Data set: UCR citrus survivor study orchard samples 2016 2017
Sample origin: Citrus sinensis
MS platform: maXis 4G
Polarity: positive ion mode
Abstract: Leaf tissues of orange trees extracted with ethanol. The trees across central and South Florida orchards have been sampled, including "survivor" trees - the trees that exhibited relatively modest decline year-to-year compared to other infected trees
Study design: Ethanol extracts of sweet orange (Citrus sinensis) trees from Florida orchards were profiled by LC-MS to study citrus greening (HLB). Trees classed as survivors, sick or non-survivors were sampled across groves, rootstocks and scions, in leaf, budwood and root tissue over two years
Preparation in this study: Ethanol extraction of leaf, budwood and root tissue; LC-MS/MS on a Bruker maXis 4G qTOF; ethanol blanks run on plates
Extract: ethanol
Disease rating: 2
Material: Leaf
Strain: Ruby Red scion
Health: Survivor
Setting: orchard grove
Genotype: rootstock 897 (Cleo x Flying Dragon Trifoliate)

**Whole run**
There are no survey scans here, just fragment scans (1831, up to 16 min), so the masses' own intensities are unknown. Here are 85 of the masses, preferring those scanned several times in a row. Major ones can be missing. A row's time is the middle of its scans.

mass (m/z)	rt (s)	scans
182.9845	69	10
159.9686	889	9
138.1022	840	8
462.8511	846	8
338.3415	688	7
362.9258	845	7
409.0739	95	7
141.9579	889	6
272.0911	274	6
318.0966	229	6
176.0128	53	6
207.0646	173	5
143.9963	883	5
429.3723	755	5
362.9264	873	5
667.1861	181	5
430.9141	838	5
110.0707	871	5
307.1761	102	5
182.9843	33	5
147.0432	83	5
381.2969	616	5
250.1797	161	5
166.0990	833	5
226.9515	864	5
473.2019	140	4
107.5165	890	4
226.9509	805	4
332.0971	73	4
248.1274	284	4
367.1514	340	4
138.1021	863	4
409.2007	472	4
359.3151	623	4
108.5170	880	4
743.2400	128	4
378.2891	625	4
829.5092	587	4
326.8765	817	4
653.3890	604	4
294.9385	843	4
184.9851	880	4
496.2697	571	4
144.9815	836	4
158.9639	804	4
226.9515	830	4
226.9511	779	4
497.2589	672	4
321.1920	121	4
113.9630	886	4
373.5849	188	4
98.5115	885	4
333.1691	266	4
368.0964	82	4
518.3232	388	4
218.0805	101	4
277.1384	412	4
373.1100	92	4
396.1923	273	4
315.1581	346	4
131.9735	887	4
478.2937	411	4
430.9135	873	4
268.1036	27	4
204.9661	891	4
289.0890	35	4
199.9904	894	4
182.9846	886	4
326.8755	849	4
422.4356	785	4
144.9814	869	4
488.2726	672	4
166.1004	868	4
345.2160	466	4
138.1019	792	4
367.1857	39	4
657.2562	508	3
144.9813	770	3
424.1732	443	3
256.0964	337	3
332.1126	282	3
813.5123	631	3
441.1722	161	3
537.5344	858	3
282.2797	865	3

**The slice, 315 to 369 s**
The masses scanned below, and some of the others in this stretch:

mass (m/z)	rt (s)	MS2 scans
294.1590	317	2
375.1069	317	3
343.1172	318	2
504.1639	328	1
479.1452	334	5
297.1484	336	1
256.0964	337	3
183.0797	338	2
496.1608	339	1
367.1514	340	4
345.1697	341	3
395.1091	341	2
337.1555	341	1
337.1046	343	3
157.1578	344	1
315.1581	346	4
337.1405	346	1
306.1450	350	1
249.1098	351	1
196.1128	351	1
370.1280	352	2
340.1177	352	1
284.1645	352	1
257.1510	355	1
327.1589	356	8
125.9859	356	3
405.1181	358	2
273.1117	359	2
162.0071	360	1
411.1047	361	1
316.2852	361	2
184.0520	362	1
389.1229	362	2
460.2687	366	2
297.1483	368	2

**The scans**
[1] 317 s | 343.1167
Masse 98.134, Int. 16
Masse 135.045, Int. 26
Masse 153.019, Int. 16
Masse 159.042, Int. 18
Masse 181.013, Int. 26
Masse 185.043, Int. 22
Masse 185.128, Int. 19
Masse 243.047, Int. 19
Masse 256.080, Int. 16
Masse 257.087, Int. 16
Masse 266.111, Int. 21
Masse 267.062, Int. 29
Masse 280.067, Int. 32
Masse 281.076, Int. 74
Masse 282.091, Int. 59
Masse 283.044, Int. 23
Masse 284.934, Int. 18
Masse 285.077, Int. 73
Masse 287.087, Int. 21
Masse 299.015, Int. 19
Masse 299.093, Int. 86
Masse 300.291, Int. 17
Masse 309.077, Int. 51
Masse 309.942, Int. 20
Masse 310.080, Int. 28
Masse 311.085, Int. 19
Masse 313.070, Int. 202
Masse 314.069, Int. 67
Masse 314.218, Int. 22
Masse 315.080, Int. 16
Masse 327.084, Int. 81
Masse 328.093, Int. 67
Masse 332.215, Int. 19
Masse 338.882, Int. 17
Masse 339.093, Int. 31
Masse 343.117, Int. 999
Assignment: Likely formula C19H18O6 ([M+H]+, ion C19H19O6+). Estimated probability 0.90.
Assigned peaks: 135.045 = C8H7O2+; 153.019 = C7H5O4+; 159.042 = C10H7O2+; 181.013 = C8H5O5+; 185.043 = C8H9O5+; 285.077 = C16H13O5+ loss of C3H6O; 299.093 = C17H15O5+ loss of C2H4O; 309.077 = C18H13O5+; 313.070 = C17H13O6+ loss of C2H6; 327.084 = C18H15O6+ loss of CH4; 343.117 = C19H19O6+ (precursor)

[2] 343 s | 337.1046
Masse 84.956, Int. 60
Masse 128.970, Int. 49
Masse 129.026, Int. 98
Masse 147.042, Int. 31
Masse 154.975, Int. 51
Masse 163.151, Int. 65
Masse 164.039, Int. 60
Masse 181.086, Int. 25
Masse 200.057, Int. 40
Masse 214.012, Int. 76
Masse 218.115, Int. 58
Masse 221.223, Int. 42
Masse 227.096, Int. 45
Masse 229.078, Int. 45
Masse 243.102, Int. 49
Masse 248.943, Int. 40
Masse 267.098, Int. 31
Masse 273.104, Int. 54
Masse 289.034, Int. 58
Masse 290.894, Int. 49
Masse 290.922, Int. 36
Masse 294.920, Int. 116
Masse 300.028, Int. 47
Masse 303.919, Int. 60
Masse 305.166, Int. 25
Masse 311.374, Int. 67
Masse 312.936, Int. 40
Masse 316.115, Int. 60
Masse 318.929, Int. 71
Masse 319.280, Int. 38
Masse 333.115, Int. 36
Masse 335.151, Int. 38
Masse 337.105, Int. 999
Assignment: Tentative composition C18H18NaO5+. Another ion of the same compound would help confirm this.

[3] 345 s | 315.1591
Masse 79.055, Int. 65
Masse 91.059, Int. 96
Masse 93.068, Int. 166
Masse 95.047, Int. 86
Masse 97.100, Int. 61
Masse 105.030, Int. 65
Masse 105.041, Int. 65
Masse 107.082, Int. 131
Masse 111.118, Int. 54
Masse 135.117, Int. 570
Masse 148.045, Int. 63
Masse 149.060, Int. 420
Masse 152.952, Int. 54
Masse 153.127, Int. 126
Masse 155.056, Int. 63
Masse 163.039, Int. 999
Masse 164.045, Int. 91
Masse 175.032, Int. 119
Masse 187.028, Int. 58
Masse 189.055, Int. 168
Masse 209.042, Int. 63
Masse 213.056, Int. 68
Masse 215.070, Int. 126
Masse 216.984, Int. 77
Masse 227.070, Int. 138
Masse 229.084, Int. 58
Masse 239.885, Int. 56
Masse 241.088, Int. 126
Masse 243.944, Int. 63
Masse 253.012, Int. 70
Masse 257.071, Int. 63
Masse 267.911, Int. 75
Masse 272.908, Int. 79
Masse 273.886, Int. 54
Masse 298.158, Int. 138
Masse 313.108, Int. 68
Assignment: Likely formula C19H22O4 ([M+H]+, ion C19H23O4+). Estimated probability 0.83.
Candidates for C19H24O5 [M+H-H2O]+, with the chance of each: Marmin, CC(=CCOc1ccc2ccc(=O)oc2c1)CCC(O)C(C)(C)O, p=0.10; other, p=0.90
Assigned peaks: 79.055 = C6H7+; 111.118 = C8H15+; 135.117 = C10H15+; 149.060 = C9H9O2+; 153.127 = C10H17O+; 163.039 = C9H7O3+; 189.055 = C11H9O3+; 213.056 = C13H9O3+; 215.070 = C13H11O3+; 227.070 = C14H11O3+ loss of C5H12O; 229.084 = C14H13O3+ loss of C5H10O

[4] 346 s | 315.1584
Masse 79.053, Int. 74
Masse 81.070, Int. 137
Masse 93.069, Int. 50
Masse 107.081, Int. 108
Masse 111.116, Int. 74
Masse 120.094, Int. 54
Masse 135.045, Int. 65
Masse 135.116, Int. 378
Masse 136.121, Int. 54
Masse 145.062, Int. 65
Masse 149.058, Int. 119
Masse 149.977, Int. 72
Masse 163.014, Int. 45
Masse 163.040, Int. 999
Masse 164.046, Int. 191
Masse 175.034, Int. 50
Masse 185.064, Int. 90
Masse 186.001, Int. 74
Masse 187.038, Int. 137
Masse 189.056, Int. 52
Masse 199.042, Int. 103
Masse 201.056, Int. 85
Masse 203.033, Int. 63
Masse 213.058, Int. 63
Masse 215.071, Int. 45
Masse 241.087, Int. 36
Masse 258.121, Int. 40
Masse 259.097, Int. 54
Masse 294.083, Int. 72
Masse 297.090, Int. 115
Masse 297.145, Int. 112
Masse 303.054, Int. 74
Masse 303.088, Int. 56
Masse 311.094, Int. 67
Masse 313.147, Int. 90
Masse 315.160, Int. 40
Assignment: Ion formula C19H23O4+; adduct and structure open. This scan alone may not settle the call.

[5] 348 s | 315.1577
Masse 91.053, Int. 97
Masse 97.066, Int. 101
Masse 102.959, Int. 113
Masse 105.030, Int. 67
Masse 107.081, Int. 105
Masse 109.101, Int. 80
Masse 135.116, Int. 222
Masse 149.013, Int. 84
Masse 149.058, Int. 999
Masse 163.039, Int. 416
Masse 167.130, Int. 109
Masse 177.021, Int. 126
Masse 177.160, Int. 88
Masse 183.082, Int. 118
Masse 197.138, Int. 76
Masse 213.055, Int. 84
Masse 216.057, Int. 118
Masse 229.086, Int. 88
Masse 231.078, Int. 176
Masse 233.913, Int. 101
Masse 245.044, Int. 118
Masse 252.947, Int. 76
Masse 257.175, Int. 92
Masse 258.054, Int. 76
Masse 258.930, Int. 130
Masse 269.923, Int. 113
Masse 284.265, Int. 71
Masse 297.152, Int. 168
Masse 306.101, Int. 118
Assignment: Tentative composition C19H23O4+. Estimated probability 0.60.
Assigned peaks: 91.053 = C7H7+; 97.066 = C6H9O+; 109.101 = C8H13+; 135.116 = C10H15+; 149.058 = C9H9O2+; 163.039 = C9H7O3+; 183.082 = C13H11O+; 213.055 = C13H9O3+; 229.086 = C14H13O3+ loss of C5H10O; 231.078 = C17H11O+

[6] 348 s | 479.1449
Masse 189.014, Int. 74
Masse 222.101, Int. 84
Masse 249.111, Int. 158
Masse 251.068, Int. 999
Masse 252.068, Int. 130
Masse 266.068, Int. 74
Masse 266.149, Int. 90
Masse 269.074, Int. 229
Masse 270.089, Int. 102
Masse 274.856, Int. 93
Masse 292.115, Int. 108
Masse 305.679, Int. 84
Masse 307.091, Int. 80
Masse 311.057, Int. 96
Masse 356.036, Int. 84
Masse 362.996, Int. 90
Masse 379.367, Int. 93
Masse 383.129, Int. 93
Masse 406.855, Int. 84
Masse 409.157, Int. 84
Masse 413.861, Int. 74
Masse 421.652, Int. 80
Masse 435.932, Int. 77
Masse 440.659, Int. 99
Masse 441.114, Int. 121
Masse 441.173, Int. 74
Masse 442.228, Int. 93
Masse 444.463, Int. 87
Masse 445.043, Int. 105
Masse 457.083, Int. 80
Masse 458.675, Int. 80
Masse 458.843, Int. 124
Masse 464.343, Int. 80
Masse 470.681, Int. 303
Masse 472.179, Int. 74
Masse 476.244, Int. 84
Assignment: Ion formula C28H24NaO6+; adduct and structure open. This scan alone may not settle the call.

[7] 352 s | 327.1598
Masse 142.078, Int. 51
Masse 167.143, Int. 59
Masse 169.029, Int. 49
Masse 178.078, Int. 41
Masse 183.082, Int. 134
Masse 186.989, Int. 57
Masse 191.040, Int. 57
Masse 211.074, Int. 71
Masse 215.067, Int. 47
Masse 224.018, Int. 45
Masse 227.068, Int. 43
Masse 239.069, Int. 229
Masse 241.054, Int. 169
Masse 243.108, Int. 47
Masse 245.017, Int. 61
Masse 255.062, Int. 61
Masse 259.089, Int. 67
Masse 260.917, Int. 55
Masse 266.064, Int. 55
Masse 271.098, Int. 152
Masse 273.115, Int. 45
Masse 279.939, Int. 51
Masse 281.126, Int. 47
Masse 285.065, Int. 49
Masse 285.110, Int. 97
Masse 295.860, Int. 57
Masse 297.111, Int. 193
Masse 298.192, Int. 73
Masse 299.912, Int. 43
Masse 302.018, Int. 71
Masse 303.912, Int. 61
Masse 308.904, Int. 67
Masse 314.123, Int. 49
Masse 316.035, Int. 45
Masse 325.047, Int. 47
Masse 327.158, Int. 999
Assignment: Ion formula C20H23O4+; adduct and structure open.

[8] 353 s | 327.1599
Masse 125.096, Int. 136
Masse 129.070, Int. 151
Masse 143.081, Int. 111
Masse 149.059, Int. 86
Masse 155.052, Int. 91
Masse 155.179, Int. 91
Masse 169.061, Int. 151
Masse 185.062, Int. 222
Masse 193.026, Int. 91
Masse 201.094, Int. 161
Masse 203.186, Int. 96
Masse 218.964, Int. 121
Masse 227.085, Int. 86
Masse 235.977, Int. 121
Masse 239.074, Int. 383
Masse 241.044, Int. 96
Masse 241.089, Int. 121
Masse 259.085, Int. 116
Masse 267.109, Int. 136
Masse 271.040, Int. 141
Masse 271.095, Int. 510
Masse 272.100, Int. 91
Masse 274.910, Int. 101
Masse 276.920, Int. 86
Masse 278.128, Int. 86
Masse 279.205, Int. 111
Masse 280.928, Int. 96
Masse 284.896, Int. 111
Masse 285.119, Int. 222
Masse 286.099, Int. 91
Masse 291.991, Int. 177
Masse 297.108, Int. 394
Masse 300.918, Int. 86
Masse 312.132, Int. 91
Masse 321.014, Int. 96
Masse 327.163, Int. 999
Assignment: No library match. Formula: undetermined. By mass alone: 155.179 C11H23+, 129.070 C10H9+.

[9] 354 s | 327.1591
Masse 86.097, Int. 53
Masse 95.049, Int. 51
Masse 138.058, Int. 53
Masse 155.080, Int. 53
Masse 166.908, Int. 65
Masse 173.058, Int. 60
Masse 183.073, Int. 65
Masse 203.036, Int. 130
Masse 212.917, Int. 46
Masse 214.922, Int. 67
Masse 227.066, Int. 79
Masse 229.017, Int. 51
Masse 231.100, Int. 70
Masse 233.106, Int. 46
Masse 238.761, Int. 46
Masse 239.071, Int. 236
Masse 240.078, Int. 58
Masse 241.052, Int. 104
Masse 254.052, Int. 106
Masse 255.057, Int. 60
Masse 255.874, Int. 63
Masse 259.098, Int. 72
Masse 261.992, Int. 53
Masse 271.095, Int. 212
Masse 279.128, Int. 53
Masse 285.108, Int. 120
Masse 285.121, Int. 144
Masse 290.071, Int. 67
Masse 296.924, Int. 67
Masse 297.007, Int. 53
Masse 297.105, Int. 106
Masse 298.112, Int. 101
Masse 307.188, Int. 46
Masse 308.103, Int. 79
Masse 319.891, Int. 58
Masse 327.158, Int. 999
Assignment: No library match. Formula: undetermined. Neutral losses: C4H8 to 271.095, C5H8 to 259.098. By mass alone: 86.097 C5H12N+. Commonly read as 86.097 (leucine or isoleucine immonium), though other structures fit.

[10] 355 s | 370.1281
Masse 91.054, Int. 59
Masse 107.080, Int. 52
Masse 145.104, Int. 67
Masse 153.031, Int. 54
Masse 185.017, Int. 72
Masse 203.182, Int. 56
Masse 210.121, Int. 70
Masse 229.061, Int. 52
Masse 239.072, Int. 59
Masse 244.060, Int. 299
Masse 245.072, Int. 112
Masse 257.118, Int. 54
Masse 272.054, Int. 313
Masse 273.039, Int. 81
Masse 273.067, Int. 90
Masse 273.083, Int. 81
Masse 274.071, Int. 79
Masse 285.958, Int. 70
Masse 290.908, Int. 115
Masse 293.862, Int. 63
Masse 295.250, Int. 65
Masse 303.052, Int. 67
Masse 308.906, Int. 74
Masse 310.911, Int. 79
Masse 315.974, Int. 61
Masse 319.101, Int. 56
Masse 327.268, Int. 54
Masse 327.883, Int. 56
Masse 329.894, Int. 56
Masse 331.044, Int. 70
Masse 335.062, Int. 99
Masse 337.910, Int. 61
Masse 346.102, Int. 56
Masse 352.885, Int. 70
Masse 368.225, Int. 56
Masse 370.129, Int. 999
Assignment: Tentative composition C20H20NO6+.

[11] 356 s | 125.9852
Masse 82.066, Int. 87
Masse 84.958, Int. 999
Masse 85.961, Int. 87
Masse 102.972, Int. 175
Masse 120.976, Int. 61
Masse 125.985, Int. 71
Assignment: Reads as calcium adduct ion (CaC3H4NO2+). This scan alone may not settle the call. Estimated probability 0.82.

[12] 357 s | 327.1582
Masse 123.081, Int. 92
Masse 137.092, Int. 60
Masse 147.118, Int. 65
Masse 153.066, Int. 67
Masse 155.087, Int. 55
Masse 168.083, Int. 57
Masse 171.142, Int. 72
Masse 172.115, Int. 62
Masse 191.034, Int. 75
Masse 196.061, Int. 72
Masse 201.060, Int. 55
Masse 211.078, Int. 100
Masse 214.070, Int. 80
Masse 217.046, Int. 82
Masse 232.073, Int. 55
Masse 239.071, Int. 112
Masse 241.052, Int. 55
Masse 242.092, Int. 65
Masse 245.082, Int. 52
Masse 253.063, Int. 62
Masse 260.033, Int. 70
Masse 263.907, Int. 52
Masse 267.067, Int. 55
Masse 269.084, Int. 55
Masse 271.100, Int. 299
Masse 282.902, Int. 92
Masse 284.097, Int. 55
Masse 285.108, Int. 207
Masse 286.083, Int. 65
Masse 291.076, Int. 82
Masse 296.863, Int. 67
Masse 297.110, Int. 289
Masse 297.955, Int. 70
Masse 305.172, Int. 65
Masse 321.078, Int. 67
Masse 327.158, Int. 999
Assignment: Tentative composition C20H23O4+.

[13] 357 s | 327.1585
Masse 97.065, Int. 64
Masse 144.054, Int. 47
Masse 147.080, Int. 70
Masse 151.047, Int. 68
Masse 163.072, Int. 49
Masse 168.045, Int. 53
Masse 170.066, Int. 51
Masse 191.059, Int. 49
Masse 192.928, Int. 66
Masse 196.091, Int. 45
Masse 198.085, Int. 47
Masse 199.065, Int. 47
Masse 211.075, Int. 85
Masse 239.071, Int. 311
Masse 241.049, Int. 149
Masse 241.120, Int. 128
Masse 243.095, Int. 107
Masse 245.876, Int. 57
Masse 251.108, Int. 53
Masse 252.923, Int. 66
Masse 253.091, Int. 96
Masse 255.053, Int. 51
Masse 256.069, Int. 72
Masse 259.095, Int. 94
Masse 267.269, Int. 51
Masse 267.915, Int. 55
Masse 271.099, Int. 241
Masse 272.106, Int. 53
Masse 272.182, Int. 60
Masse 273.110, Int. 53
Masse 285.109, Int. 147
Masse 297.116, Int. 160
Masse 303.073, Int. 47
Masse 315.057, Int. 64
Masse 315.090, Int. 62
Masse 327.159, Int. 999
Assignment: Ion formula C20H23O4+; adduct and structure open.

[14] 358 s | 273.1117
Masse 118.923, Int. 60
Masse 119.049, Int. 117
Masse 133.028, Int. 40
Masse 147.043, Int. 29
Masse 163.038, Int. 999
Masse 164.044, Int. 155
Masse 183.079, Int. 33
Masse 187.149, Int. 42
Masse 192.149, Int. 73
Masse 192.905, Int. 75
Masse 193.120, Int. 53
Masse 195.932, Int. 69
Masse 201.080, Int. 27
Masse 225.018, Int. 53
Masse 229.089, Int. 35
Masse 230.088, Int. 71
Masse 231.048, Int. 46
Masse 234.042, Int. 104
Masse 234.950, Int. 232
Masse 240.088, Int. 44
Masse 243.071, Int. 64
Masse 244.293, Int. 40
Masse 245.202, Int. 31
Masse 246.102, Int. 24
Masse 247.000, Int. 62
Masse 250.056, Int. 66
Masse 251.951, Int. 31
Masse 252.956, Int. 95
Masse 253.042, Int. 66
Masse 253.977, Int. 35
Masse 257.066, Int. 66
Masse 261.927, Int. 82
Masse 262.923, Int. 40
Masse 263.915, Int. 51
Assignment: Tentative composition C16H17O4+. Estimated probability 0.59.
Assigned peaks: 119.049 = C8H7O+; 163.038 = C9H7O3+

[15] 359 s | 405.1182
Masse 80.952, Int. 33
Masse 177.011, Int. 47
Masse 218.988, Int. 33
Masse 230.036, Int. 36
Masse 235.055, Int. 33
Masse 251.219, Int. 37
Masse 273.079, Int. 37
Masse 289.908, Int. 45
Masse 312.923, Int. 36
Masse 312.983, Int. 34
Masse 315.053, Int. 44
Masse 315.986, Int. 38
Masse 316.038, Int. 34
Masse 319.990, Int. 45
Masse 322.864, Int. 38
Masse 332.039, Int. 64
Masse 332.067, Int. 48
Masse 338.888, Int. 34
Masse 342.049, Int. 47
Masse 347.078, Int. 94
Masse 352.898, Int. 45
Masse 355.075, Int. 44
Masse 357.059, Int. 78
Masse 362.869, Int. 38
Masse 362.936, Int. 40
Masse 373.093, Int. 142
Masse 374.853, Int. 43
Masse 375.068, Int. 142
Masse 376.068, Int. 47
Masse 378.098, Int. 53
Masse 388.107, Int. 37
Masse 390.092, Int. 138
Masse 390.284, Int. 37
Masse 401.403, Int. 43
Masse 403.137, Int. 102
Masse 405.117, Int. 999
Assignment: Likely formula C20H20O9 ([M+H]+, ion C20H21O9+).

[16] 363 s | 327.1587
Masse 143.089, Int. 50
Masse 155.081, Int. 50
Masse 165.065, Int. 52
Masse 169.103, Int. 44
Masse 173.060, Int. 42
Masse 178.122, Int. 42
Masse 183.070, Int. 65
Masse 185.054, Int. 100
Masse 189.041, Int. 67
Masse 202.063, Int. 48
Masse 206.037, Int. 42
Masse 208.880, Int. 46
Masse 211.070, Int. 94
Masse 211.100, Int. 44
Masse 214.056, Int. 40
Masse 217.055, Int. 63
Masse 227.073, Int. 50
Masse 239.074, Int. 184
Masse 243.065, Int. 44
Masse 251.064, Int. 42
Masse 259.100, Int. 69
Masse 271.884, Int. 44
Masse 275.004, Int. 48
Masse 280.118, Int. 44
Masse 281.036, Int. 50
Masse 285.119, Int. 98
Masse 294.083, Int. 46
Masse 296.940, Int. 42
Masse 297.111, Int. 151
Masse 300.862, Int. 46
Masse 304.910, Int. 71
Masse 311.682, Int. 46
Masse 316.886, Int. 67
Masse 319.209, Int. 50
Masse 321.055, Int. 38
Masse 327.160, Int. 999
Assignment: Ion formula C20H23O4+; adduct and structure open. This scan alone may not settle the call.

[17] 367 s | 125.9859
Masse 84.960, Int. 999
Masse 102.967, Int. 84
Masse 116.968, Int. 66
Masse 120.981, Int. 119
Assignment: Reads as calcium adduct ion (CaC3H4NO2+). Estimated probability 0.65.

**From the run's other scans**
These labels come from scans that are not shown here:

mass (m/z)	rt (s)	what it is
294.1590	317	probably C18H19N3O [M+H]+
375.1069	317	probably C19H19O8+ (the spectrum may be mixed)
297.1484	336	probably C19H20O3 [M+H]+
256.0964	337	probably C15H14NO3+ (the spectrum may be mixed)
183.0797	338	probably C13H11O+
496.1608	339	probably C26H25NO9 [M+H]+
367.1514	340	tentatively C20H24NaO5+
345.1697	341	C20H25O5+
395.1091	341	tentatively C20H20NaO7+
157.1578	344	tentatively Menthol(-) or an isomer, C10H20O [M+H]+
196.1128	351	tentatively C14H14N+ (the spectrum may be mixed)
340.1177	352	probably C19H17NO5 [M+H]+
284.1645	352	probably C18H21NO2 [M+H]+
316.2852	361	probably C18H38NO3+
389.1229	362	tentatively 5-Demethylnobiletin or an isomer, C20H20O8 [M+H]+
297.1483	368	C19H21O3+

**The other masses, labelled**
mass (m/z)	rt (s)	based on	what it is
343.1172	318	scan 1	probably C19H18O6 [M+H]+
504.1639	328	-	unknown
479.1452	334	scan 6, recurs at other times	probably C28H24NaO6+ (perhaps background, or a peak's tail)
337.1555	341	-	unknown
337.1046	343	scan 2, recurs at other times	tentatively C18H18NaO5+ (perhaps background, or a peak's tail)
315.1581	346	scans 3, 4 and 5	probably C19H22O4 [M+H]+
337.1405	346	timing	probably [M+Na]+ of the molecule that gives 315.1581 (C19H22O4)
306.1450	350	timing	probably [M+Na]+ of the molecule that gives 284.1645 (C18H21NO2)
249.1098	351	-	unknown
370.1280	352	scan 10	tentatively C20H20NO6+
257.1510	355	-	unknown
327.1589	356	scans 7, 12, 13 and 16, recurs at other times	probably C20H23O4+ (perhaps background, or a peak's tail)
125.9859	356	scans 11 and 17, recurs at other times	probably a calcium adduct ion (perhaps background, or a peak's tail)
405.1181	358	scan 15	probably C20H20O9 [M+H]+
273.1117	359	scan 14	tentatively C16H17O4+
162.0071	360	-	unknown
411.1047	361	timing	probably [M+Na]+ of the molecule that gives 389.1229 (tentatively 5-Demethylnobiletin or an isomer)
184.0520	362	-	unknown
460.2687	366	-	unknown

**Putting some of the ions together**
- At 346 s, 2 masses probably come from one molecule, C19H22O4: 315.1581 [M+H]+ and 337.1405 [M+Na]+.
- At 352 s, 2 masses probably come from one molecule, C18H21NO2: 284.1645 [M+H]+ and 306.1450 [M+Na]+.
- At 362 s, 2 masses probably come from one molecule, tentatively 5-Demethylnobiletin or an isomer (C20H20O8): 389.1229 [M+H]+ and 411.1047 [M+Na]+.